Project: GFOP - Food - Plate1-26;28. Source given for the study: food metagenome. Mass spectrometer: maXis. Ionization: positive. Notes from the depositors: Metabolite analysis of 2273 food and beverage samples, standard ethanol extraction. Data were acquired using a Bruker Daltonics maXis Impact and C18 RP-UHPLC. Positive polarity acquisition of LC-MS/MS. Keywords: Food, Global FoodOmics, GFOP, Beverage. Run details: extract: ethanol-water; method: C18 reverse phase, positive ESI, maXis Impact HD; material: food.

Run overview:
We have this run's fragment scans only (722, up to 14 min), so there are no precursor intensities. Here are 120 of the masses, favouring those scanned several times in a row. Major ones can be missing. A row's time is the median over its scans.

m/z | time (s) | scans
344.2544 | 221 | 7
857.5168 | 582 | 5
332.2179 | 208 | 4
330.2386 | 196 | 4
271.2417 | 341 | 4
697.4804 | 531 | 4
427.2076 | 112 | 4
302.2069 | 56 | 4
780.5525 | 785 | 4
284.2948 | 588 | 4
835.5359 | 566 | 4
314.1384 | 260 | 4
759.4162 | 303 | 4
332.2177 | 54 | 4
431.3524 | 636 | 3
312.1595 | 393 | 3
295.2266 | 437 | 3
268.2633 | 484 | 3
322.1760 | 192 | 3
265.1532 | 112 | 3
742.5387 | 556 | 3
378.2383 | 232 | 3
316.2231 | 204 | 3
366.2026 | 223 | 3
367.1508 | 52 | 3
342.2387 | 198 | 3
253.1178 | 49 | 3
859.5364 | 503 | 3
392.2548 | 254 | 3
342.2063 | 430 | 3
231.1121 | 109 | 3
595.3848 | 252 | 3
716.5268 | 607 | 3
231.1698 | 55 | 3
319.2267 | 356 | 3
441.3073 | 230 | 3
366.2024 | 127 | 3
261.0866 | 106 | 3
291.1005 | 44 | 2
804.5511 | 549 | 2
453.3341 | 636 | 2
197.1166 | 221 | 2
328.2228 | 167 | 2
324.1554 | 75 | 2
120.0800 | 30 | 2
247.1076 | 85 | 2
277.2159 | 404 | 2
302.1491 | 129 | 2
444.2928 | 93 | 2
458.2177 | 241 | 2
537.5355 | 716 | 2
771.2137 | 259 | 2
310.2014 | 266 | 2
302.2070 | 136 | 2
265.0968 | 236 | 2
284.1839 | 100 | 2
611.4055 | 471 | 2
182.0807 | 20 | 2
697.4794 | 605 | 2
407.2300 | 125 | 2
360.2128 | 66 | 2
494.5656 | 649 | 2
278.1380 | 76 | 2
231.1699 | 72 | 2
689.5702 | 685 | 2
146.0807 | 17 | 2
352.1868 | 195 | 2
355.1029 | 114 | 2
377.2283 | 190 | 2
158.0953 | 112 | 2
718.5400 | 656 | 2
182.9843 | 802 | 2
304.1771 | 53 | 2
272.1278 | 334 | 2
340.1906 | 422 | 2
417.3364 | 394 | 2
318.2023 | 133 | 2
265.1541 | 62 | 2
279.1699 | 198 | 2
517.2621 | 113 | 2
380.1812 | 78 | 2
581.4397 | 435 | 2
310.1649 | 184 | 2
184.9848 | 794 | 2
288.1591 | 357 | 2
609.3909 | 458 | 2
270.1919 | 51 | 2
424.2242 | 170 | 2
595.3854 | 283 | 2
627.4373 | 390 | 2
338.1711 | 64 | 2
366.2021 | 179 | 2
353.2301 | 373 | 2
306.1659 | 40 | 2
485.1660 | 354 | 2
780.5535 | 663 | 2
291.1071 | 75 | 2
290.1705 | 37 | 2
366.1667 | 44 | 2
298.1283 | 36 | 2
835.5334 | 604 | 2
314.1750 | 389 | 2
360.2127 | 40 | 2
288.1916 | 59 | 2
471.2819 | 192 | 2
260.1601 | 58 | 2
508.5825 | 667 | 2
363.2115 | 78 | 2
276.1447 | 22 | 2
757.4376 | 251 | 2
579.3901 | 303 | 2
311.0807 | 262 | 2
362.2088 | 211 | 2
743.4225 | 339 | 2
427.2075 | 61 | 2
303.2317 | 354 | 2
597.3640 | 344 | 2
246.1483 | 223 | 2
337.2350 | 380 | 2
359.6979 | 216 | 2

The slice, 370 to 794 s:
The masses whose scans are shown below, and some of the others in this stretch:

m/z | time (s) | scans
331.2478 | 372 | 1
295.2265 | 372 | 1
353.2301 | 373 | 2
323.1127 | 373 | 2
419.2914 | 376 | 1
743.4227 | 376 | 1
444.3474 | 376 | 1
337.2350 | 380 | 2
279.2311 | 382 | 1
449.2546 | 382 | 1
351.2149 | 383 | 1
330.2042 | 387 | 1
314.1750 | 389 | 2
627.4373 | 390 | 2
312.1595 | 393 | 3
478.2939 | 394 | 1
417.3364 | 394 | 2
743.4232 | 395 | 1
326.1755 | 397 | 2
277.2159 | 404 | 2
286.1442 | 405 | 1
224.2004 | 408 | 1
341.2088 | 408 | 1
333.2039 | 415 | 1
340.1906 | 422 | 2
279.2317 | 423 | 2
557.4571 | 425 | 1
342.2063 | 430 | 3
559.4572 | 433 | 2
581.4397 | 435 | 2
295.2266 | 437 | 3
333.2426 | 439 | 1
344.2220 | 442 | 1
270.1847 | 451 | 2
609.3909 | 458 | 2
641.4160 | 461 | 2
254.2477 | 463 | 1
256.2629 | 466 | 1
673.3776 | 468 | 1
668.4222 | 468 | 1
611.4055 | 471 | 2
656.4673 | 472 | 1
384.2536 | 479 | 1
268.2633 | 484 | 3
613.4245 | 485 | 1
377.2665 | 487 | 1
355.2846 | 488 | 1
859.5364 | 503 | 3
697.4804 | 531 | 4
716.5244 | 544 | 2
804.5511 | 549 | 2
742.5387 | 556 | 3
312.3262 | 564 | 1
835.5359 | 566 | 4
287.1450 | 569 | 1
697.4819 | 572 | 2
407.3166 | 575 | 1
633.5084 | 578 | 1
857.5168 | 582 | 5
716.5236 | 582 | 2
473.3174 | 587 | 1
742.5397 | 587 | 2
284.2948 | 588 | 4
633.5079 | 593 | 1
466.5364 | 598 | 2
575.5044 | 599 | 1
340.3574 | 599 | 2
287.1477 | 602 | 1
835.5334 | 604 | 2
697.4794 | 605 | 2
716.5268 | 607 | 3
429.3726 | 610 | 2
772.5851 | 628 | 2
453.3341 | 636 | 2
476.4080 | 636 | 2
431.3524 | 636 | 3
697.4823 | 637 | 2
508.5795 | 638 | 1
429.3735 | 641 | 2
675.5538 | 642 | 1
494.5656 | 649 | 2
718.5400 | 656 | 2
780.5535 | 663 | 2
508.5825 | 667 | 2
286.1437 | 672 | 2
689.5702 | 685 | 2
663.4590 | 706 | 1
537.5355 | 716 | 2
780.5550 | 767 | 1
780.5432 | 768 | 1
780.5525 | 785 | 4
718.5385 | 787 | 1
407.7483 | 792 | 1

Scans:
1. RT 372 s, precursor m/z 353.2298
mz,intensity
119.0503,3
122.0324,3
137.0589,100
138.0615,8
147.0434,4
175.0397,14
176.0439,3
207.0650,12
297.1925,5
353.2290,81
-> C18H34NaO5+; most likely C18H34O5 as [M+Na]+. No structure assigned. This ion alone may not settle the call.
Fragment ions:
- m/z 137.0589 C8H9O2+
- m/z 353.2290 C18H34NaO5+ (precursor)

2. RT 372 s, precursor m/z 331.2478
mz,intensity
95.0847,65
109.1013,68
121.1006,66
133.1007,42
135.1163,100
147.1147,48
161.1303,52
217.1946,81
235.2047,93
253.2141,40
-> Elutes with scan 1, and the two masses fit one molecule, C18H34O5, as [M+Na]+ there and [M+H]+ here. The ion is then C18H35O5+.
Fragment ions:
- m/z 95.0847 C7H11+
- m/z 109.1013 C8H13+
- m/z 121.1006 C9H13+
- m/z 133.1007 C10H13+
- m/z 135.1163 C10H15+
- m/z 217.1946 C16H25+
- m/z 235.2047 C16H27O+
- m/z 253.2141 C16H29O2+ (loss of C2H6O3)

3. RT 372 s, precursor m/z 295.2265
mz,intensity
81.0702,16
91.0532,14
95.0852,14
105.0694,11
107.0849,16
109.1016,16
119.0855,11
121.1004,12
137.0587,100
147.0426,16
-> C18H31O3+; most likely C18H30O3 as [M+H]+. No structure assigned.
Fragment ions:
- m/z 81.0702 C6H9+
- m/z 91.0532 C7H7+
- m/z 95.0852 C7H11+
- m/z 105.0694 C8H9+
- m/z 107.0849 C8H11+
- m/z 109.1016 C8H13+
- m/z 119.0855 C9H11+
- m/z 121.1004 C9H13+
- m/z 137.0587 C8H9O2+

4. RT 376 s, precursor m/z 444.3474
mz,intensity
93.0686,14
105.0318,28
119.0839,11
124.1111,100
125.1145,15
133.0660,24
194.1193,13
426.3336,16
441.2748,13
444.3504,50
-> The ion is C28H46NO3+.
Fragment ions:
- m/z 93.0686 C7H9+
- m/z 119.0839 C9H11+
- m/z 124.1111 C8H14N+
- m/z 426.3336 C28H44NO2+ (loss of H2O)

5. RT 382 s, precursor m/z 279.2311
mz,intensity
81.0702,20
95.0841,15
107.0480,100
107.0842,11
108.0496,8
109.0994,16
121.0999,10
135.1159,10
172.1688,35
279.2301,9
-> The ion is C18H31O2+.
Fragment ions:
- m/z 81.0702 C6H9+
- m/z 95.0841 C7H11+
- m/z 107.0480 C7H7O+
- m/z 107.0842 C8H11+
- m/z 121.0999 C9H13+
- m/z 135.1159 C10H15+
- m/z 279.2301 C18H31O2+ (precursor)

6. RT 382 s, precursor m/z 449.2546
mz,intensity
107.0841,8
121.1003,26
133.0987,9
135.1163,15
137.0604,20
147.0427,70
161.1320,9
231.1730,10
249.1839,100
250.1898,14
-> C25H37O7+; most likely C25H36O7 as [M+H]+. No structure assigned.
Fragment ions:
- m/z 107.0841 C8H11+
- m/z 121.1003 C9H13+
- m/z 135.1163 C10H15+
- m/z 147.0427 C9H7O2+
- m/z 161.1320 C12H17+
- m/z 231.1730 C16H23O+
- m/z 249.1839 C16H25O2+

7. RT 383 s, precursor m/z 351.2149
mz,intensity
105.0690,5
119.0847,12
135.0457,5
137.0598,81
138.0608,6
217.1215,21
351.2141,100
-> Small ions: 137.0598 C8H9O2+, 119.0847 C9H11+, 105.0690 C8H9+. Formula candidates: C20H31O5+ 0.18.

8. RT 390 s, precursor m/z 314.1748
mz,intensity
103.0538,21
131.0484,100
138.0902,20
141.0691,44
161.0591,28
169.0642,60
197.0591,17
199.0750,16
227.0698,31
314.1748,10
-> The ion is C19H24NO3+.
Fragment ions:
- m/z 103.0538 C8H7+
- m/z 131.0484 C9H7O+
- m/z 138.0902 C8H12NO+
- m/z 141.0691 C11H9+
- m/z 161.0591 C10H9O2+
- m/z 169.0642 C12H9O+
- m/z 197.0591 C13H9O2+
- m/z 199.0750 C13H11O2+
- m/z 227.0698 C14H11O3+ (loss of C5H13N)
- m/z 314.1748 C19H24NO3+ (precursor)

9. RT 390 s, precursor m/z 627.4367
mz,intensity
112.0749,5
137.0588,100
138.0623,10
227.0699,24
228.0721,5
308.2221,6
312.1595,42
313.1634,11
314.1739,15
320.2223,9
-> The ion is C37H59N2O6+.
Fragment ions:
- m/z 112.0749 C6H10NO+
- m/z 137.0588 C8H9O2+
- m/z 227.0699 C14H11O3+
- m/z 308.2221 C18H30NO3+
- m/z 312.1595 C19H22NO3+
- m/z 314.1739 C19H24NO3+

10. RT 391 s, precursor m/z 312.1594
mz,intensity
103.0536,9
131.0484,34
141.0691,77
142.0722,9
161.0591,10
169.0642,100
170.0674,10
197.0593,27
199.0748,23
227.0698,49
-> The ion is C19H22NO3+. Class: Benzodioxoles.
Fragment ions:
- m/z 103.0536 C8H7+
- m/z 131.0484 C9H7O+
- m/z 141.0691 C11H9+
- m/z 161.0591 C10H9O2+
- m/z 169.0642 C12H9O+
- m/z 197.0593 C13H9O2+
- m/z 199.0748 C13H11O2+
- m/z 227.0698 C14H11O3+ (loss of C5H11N)

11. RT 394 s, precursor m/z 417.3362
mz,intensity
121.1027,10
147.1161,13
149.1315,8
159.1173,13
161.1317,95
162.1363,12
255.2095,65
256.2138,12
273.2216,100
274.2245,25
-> The ion is C27H45O3+. Possibly formed in the source.
Fragment ions:
- m/z 147.1161 C11H15+
- m/z 149.1315 C11H17+
- m/z 161.1317 C12H17+
- m/z 255.2095 C19H27+

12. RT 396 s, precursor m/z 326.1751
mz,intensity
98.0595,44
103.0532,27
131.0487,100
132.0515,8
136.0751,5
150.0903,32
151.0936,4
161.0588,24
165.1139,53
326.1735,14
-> The ion is C20H24NO3+. Class: Benzodioxoles.
Fragment ions:
- m/z 98.0595 C5H8NO+
- m/z 103.0532 C8H7+
- m/z 131.0487 C9H7O+
- m/z 136.0751 C8H10NO+
- m/z 150.0903 C9H12NO+
- m/z 161.0588 C10H9O2+
- m/z 165.1139 C10H15NO+•
- m/z 326.1735 C20H24NO3+ (precursor)

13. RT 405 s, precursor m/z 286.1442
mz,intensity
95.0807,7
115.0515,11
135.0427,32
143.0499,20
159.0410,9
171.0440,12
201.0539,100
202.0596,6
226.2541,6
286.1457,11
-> Ion formula probably C17H20NO3+. Possibly formed in the source.
Fragment ions:
- m/z 135.0427 C8H7O2+
- m/z 171.0440 C11H7O2+
- m/z 201.0539 C12H9O3+ (loss of C5H11N)

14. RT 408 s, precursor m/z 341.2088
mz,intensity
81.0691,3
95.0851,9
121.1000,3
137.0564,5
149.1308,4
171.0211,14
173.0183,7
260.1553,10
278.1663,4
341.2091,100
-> Ion formula probably C20H30NaO3+.

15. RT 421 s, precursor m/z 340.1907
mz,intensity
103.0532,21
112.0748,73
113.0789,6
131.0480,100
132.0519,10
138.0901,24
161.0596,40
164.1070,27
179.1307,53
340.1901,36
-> The ion is C21H26NO3+. Class: Benzodioxoles.
Fragment ions:
- m/z 103.0532 C8H7+
- m/z 112.0748 C6H10NO+
- m/z 131.0480 C9H7O+
- m/z 138.0901 C8H12NO+
- m/z 161.0596 C10H9O2+
- m/z 164.1070 C10H14NO+
- m/z 340.1901 C21H26NO3+ (precursor)

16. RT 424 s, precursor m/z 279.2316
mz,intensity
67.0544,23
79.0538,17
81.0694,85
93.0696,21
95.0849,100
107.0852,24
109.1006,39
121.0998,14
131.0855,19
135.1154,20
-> FA 18:3, C18H30O2, [M+H]+ (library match). (fatty acid).
Fragment ions:
- m/z 67.0544 C5H7+
- m/z 79.0538 C6H7+
- m/z 81.0694 C6H9+
- m/z 93.0696 C7H9+
- m/z 95.0849 C7H11+
- m/z 107.0852 C8H11+
- m/z 109.1006 C8H13+
- m/z 121.0998 C9H13+
- m/z 131.0855 C10H11+
- m/z 135.1154 C10H15+

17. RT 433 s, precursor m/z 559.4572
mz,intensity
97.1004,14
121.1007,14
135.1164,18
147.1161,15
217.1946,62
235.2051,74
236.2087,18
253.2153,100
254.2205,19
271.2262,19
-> Ion formula probably C32H63O7+.
Ranked candidates for C32H62O7 [M+H]+:
- O=C(O)CCCCCCCCC(O)CCCCCCOC(=O)CCCCCCCCC(O)CCCCCCO (0.07)
- O=C(O)CCCCCCCCC(CCCCCCO)OC(=O)CCCCCCCCC(O)CCCCCCO (0.06)
- other (0.87)
Fragment ions:
- m/z 97.1004 C7H13+
- m/z 121.1007 C9H13+
- m/z 135.1164 C10H15+
- m/z 147.1161 C11H15+
- m/z 217.1946 C16H25+
- m/z 235.2051 C16H27O+
- m/z 253.2153 C16H29O2+
- m/z 271.2262 C16H31O3+

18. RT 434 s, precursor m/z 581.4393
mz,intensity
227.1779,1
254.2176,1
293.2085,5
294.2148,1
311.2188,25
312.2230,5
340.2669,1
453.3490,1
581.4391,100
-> C32H62NaO7+; most likely C32H62O7 as [M+Na]+. No structure assigned.
Fragment ions:
- m/z 227.1779 C17H23+
- m/z 581.4391 C32H62NaO7+ (precursor)

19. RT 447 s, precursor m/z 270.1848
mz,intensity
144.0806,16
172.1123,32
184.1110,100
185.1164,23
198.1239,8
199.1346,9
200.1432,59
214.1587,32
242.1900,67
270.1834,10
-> C18H24NO+; most likely C18H23NO as [M+H]+. No structure assigned.
Fragment ions:
- m/z 144.0806 C10H10N+
- m/z 184.1110 C13H14N+ (loss of C5H10O)
- m/z 200.1432 C14H18N+ (loss of C4H6O)
- m/z 214.1587 C15H20N+ (loss of C3H4O)
- m/z 242.1900 C17H24N+ (loss of CO)
- m/z 270.1834 C18H24NO+ (precursor)

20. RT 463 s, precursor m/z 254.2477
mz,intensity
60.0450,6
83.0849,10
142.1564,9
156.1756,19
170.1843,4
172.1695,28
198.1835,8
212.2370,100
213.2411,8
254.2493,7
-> C16H32NO+; most likely C16H31NO as [M+H]+. No structure assigned.
Fragment ions:
- m/z 60.0450 C2H6NO+
- m/z 83.0849 C6H11+
- m/z 172.1695 C10H22NO+ (loss of C6H10)
- m/z 198.1835 C12H24NO+ (loss of C4H8)
- m/z 212.2370 C14H30N+ (loss of C2H2O)
- m/z 254.2493 C16H32NO+ (precursor)

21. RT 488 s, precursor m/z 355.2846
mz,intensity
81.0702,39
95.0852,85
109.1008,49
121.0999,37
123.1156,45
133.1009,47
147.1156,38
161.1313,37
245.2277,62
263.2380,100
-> The ion is C21H39O4+.
Fragment ions:
- m/z 81.0702 C6H9+
- m/z 95.0852 C7H11+
- m/z 109.1008 C8H13+
- m/z 121.0999 C9H13+
- m/z 123.1156 C9H15+
- m/z 133.1009 C10H13+
- m/z 147.1156 C11H15+
- m/z 161.1313 C12H17+

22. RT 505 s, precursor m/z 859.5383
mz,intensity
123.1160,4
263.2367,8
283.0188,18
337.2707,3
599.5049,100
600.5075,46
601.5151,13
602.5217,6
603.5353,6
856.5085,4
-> The ion is C45H80O13P+.

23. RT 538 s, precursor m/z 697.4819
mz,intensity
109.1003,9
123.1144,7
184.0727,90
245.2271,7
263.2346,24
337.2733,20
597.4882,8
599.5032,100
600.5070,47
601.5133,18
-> Precursor loses H3PO4 to 599.5032. Small ions: 109.1003 C8H13+.

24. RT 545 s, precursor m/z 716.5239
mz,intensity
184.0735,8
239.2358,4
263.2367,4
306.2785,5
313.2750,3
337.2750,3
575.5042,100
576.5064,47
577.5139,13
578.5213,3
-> The ion is C39H75NO8P+.

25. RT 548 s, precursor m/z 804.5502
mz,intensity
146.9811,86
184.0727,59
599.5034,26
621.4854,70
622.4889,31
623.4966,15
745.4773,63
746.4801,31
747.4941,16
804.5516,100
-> A weak lead: PC 36:4, C44H80NO8P, [M+Na]+.
Fragment ions:
- m/z 146.9811 C2H5NaO4P+
- m/z 745.4773 C41H71NaO8P+ (loss of C3H9N)
- m/z 804.5516 C44H80NNaO8P+ (precursor)

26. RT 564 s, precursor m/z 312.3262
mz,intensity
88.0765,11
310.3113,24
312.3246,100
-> The ion is C20H42NO+. A better scan would help confirm this.

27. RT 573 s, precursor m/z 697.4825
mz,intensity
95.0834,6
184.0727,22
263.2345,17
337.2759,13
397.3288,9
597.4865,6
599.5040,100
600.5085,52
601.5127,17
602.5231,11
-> The ion is C39H70O8P+.

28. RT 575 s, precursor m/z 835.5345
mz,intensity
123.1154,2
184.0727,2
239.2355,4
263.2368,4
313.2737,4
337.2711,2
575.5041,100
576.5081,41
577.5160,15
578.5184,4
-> The ion is C43H80O13P+.

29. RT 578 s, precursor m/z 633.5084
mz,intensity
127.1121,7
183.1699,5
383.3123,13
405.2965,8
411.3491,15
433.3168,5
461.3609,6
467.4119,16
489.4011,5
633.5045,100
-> Ion formula probably C37H70NaO6+. A better scan would help confirm this.

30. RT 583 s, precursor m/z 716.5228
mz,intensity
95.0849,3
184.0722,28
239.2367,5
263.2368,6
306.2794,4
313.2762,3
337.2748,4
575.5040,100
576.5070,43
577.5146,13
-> The ion is C39H75NO8P+.

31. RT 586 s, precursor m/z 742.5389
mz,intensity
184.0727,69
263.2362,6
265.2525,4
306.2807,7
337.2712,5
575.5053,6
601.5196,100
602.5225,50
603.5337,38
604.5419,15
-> The ion is C41H77NO8P+. Class: Glycerophospholipids.
Fragment ions:
- m/z 184.0727 C5H15NO4P+
- m/z 263.2362 C18H31O+
- m/z 265.2525 C18H33O+
- m/z 337.2712 C21H37O3+
- m/z 603.5337 C39H71O4+

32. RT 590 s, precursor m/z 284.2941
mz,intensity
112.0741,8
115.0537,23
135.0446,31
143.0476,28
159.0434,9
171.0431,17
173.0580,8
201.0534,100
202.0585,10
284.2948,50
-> The ion is C18H38NO+. A better scan would help confirm this. Much of the strong signal is not assigned to this ion.

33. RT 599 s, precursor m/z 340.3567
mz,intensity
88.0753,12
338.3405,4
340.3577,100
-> C22H46NO+; most likely C22H45NO as [M+H]+. No structure assigned.
Ranked candidates for C22H45NO [M+H]+:
- 4-octadecylmorpholine, CCCCCCCCCCCCCCCCCCN1CCOCC1 (0.15)
- N-octadecylbutanamide, CCCCCCCCCCCCCCCCCCNC(=O)CCC (0.04)
- other (0.81)
Fragment ions:
- m/z 88.0753 C4H10NO+
- m/z 340.3577 C22H46NO+ (precursor)

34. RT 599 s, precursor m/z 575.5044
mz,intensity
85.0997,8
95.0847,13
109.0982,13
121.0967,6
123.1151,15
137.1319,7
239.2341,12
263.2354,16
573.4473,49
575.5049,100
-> Small ions: 137.1319 C10H17+, 121.0967 C4H13N2O2+, 95.0847 C7H11+.

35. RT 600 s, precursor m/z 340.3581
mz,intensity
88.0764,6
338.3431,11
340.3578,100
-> The ion is C22H46NO+. A better scan would help confirm this.

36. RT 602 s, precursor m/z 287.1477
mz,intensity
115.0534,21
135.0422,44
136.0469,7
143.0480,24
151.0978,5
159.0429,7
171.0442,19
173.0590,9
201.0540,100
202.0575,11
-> Ion formula probably C17H20NO3+. What was isolated is the M+1 isotope of that ion.

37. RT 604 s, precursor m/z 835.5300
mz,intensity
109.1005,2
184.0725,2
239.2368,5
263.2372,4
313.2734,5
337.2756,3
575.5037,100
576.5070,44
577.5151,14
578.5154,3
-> The ion is C43H80O13P+.

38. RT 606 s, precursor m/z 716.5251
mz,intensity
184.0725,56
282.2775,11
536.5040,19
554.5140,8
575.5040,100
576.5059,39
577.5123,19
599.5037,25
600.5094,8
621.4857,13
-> The ion is C39H75NO8P+.
Fragment ions:
- m/z 184.0725 C5H15NO4P+
- m/z 282.2775 C18H36NO+
- m/z 554.5140 C34H68NO4+
- m/z 621.4857 C37H68NO4P+•

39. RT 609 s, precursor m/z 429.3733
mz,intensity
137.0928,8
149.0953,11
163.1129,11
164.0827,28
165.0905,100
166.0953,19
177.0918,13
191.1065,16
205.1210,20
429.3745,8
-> C29H49O2+; most likely C29H48O2 as [M+H]+. No structure assigned. Class: Prenol lipids.
Fragment ions:
- m/z 149.0953 C10H13O+
- m/z 164.0827 C10H12O2+•
- m/z 165.0905 C10H13O2+
- m/z 191.1065 C12H15O2+
- m/z 205.1210 C13H17O2+
- m/z 429.3745 C29H49O2+ (precursor)

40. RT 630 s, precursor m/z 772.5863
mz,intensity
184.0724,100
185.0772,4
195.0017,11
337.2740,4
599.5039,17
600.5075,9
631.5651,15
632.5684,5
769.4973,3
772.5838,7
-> Ion formula probably C43H83NO8P+.
Fragment ions:
- m/z 184.0724 C5H15NO4P+
- m/z 600.5075 C35H71NO4P+
- m/z 631.5651 C41H75O4+
- m/z 772.5838 C43H83NO8P+ (precursor)

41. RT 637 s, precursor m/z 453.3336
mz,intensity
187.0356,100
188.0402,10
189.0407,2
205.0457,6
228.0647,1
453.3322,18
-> Ion formula probably C28H46NaO3+.
Ranked candidates for C28H46O3 [M+Na]+:
- Cc1c(O)cc2c(c1C=O)OC(C)(CCCC(C)CCCC(C)CCCC(C)C)CC2 (0.11)
- Cc1cc(O)c(C=O)c2c1OC(C)(CCCC(C)CCCC(C)CCCC(C)C)CC2 (0.10)
- CC(=O)c1c(O)ccc2c1OC(C)(CCCC(C)CCCC(C)CCCC(C)C)CC2 (0.06)
- CC(=O)c1cc2c(cc1O)OC(C)(CCCC(C)CCCC(C)CCCC(C)C)CC2 (0.04)
- other (0.69)
Fragment ions:
- m/z 187.0356 C9H8NaO3+
- m/z 453.3322 C28H46NaO3+ (precursor)

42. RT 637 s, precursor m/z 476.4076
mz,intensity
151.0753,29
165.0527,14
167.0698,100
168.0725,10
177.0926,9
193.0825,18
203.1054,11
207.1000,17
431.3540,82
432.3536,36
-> Small ions: 151.0753 C9H11O2+.

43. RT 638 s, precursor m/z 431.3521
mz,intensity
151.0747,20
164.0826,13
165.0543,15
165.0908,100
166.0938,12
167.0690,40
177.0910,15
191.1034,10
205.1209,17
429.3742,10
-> Ion formula probably C28H47O3+. A better scan would help confirm this.
Ranked candidates for C28H46O3 [M+H]+:
- CC1=C(C)C2=C(CCC(C)(CCCC(C)CCCC(C)CCCC(C)C)O2)C(=O)C1=O (0.07)
- CC(=CCC1=C(O)C(C)=C(C)C(=O)C1=O)CCCC(C)CCCC(C)CCCC(C)C (0.04)
- Cc1c(O)cc2c(c1C)OC(C)(CCCC(C)CCCC(C)CCCC(C)C)CC2=O (0.03)
- other (0.86)
Fragment ions:
- m/z 151.0747 C9H11O2+
- m/z 164.0826 C10H12O2+•
- m/z 165.0543 C9H9O3+
- m/z 165.0908 C10H13O2+
- m/z 167.0690 C9H11O3+
- m/z 177.0910 C11H13O2+
- m/z 205.1209 C13H17O2+

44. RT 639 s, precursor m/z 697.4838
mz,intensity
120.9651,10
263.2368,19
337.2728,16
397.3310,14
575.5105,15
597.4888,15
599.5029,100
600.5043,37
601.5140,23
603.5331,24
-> C39H70O8P+; most likely C39H69O8P as [M+H]+. No structure assigned. Class: Glycerophospholipids. A better scan would help confirm this.
Fragment ions:
- m/z 263.2368 C18H31O+
- m/z 337.2728 C21H37O3+
- m/z 397.3310 C24H45O4+
- m/z 599.5029 C39H67O4+ (loss of H3PO4)
- m/z 601.5140 C39H69O4+ (loss of HO4P)

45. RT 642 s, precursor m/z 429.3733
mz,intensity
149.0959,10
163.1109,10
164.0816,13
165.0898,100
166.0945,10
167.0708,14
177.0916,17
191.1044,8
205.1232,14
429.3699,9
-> The ion is C29H49O2+. A better scan would help confirm this.
Ranked candidates for C29H48O2 [M+H]+:
- Cc1c(C)c2c(c(C)c1O)CCC(C)(C=CCC(C)CCCC(C)CCCC(C)C)O2 (0.23)
- other (0.77)
Fragment ions:
- m/z 149.0959 C10H13O+
- m/z 163.1109 C11H15O+
- m/z 164.0816 C10H12O2+•
- m/z 165.0898 C10H13O2+
- m/z 429.3699 C29H49O2+ (precursor)

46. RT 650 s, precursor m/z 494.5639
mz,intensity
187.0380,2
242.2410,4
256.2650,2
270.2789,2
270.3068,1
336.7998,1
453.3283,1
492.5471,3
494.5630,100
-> Ion formula probably C34H72N+. A better scan would help confirm this.

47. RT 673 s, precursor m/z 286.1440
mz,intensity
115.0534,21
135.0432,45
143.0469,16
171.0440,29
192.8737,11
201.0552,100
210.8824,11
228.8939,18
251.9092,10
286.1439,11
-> The ion is C17H20NO3+. A better scan would help confirm this.

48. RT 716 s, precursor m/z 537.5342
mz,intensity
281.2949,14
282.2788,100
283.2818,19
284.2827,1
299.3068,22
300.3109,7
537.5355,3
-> Tentatively N-[2-(hexadecanoylamino)ethyl]hexadecanamide, CCCCCCCCCCCCCCCC(=O)NCCNC(=O)CCCCCCCCCCCCCCC or a related isomer (C34H68N2O2, [M+H]+). Class: Fatty Acyls.
Fragment ions:
- m/z 281.2949 C18H37N2+
- m/z 282.2788 C18H36NO+
- m/z 537.5355 C34H69N2O2+ (precursor)

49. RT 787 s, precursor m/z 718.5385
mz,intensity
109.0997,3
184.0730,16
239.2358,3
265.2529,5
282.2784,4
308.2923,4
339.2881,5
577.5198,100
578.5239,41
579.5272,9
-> The ion is C39H77NO8P+.

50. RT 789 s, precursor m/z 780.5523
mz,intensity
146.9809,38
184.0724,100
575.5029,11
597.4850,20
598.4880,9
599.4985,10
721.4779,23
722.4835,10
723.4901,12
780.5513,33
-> Ion formula probably C42H80NNaO8P+.
Fragment ions:
- m/z 146.9809 C2H5NaO4P+
- m/z 721.4779 C39H71NaO8P+ (loss of C3H9N)
- m/z 723.4901 C39H73NaO8P+ (loss of C3H7N)
- m/z 780.5513 C42H80NNaO8P+ (precursor)

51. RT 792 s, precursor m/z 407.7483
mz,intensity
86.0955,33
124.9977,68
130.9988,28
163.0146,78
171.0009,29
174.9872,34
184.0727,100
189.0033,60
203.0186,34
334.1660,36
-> Small ions: 86.0955 C5H12N+.

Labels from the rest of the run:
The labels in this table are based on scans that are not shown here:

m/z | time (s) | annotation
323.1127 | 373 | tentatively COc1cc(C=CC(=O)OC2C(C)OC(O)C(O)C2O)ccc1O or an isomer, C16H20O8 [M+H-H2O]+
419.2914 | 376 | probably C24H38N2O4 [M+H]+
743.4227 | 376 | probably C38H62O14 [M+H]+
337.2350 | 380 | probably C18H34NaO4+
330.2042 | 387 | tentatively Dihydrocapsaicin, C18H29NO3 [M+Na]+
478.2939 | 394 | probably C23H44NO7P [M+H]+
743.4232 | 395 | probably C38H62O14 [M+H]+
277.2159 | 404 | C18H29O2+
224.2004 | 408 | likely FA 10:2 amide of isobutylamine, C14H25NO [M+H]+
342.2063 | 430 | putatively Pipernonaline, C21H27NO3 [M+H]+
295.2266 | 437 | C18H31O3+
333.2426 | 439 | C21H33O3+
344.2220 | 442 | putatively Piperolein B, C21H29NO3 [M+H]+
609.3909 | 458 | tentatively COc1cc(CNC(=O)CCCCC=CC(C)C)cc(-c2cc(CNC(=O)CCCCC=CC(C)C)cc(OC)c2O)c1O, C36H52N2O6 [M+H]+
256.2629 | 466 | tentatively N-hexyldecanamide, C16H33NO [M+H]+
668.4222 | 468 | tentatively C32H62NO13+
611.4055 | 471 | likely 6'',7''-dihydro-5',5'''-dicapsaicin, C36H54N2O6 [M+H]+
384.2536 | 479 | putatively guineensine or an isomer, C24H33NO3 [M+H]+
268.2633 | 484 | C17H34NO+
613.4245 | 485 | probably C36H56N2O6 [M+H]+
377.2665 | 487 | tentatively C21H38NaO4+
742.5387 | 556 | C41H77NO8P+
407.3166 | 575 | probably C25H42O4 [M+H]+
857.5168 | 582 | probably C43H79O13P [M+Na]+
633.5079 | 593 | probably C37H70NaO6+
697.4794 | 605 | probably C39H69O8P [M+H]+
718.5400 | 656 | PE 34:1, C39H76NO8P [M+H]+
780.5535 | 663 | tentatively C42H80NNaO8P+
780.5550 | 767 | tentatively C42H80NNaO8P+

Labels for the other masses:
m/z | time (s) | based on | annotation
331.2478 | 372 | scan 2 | probably C18H34O5 [M+H]+
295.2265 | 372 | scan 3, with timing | probably [M+H-2H2O]+ of the molecule that gives 331.2478 (C18H34O5)
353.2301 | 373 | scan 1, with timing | probably [M+Na]+ of the molecule that gives 331.2478 (C18H34O5)
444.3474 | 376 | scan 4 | C28H46NO3+
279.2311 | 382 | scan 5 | C18H31O2+
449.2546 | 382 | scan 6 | probably C25H36O7 [M+H]+
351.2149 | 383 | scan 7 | no label
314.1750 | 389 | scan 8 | C19H24NO3+
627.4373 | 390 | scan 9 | C37H59N2O6+
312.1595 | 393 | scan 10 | C19H22NO3+
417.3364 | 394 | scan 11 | probably C27H45O3+
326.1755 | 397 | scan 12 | C20H24NO3+
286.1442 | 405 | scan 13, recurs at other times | tentatively C17H20NO3+ (perhaps background, or a peak's tail)
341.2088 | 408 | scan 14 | tentatively C20H30NaO3+
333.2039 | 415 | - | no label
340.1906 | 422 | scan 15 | C21H26NO3+
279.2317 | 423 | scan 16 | putatively FA 18:3, C18H30O2 [M+H]+
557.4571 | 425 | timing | probably [2M+H]+ of the molecule that gives 279.2317 (putatively FA 18:3)
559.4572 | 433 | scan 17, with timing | probably [M+H]+ of the molecule that gives 581.4397 (C32H62O7)
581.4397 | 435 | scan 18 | probably C32H62O7 [M+Na]+
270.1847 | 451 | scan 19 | probably C18H23NO [M+H]+
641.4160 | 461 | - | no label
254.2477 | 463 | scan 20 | probably C16H31NO [M+H]+
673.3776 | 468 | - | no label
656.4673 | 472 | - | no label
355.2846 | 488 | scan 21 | C21H39O4+
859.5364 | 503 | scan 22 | probably C45H80O13P+
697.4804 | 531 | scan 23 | no label
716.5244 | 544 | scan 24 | probably C39H75NO8P+
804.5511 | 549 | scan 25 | tentatively PC 36:4, C44H80NO8P [M+Na]+
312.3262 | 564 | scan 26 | probably C20H42NO+
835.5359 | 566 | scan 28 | probably C43H80O13P+
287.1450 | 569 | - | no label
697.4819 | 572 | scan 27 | probably C39H70O8P+
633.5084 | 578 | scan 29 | tentatively C37H70NaO6+
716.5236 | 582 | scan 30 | probably C39H75NO8P+
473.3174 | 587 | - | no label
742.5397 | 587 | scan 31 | C41H77NO8P+
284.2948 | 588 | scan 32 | probably C18H38NO+ (the spectrum may be mixed)
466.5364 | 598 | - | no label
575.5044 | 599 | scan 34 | no label
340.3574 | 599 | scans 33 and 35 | probably C22H45NO [M+H]+
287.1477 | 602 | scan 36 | perhaps an isotope peak of C17H20NO3+
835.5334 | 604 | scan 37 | probably C43H80O13P+
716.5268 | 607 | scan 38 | C39H75NO8P+
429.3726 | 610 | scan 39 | probably C29H48O2 [M+H]+
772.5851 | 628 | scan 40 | tentatively C43H83NO8P+
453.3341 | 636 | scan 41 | tentatively C28H46NaO3+
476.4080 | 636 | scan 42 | no label
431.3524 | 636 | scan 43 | tentatively C28H47O3+
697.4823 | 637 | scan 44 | probably C39H69O8P [M+H]+
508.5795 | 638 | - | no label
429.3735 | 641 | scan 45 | probably C29H49O2+
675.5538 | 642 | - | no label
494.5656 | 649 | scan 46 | tentatively C34H72N+
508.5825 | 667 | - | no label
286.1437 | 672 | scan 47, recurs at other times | probably C17H20NO3+ (perhaps background, or a peak's tail)
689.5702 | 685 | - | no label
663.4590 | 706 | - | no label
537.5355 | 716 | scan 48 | tentatively N-[2-(hexadecanoylamino)ethyl]hexadecanamide or an isomer, C34H68N2O2 [M+H]+, usually a lab contaminant
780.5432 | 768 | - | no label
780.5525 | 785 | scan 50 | tentatively C42H80NNaO8P+
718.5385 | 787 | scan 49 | probably C39H77NO8P+
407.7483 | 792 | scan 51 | no label

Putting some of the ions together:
- At 372 s, 3 masses probably come from one molecule, C18H34O5: 331.2478 [M+H]+, 353.2301 [M+Na]+ and 295.2265 [M+H-2H2O]+.
- At 423 s, 2 masses probably come from one molecule, putatively FA 18:3 (C18H30O2): 279.2317 [M+H]+ and 557.4571 [2M+H]+.
- At 435 s, 2 masses probably come from one molecule, C32H62O7: 581.4397 [M+Na]+ and 559.4572 [M+H]+.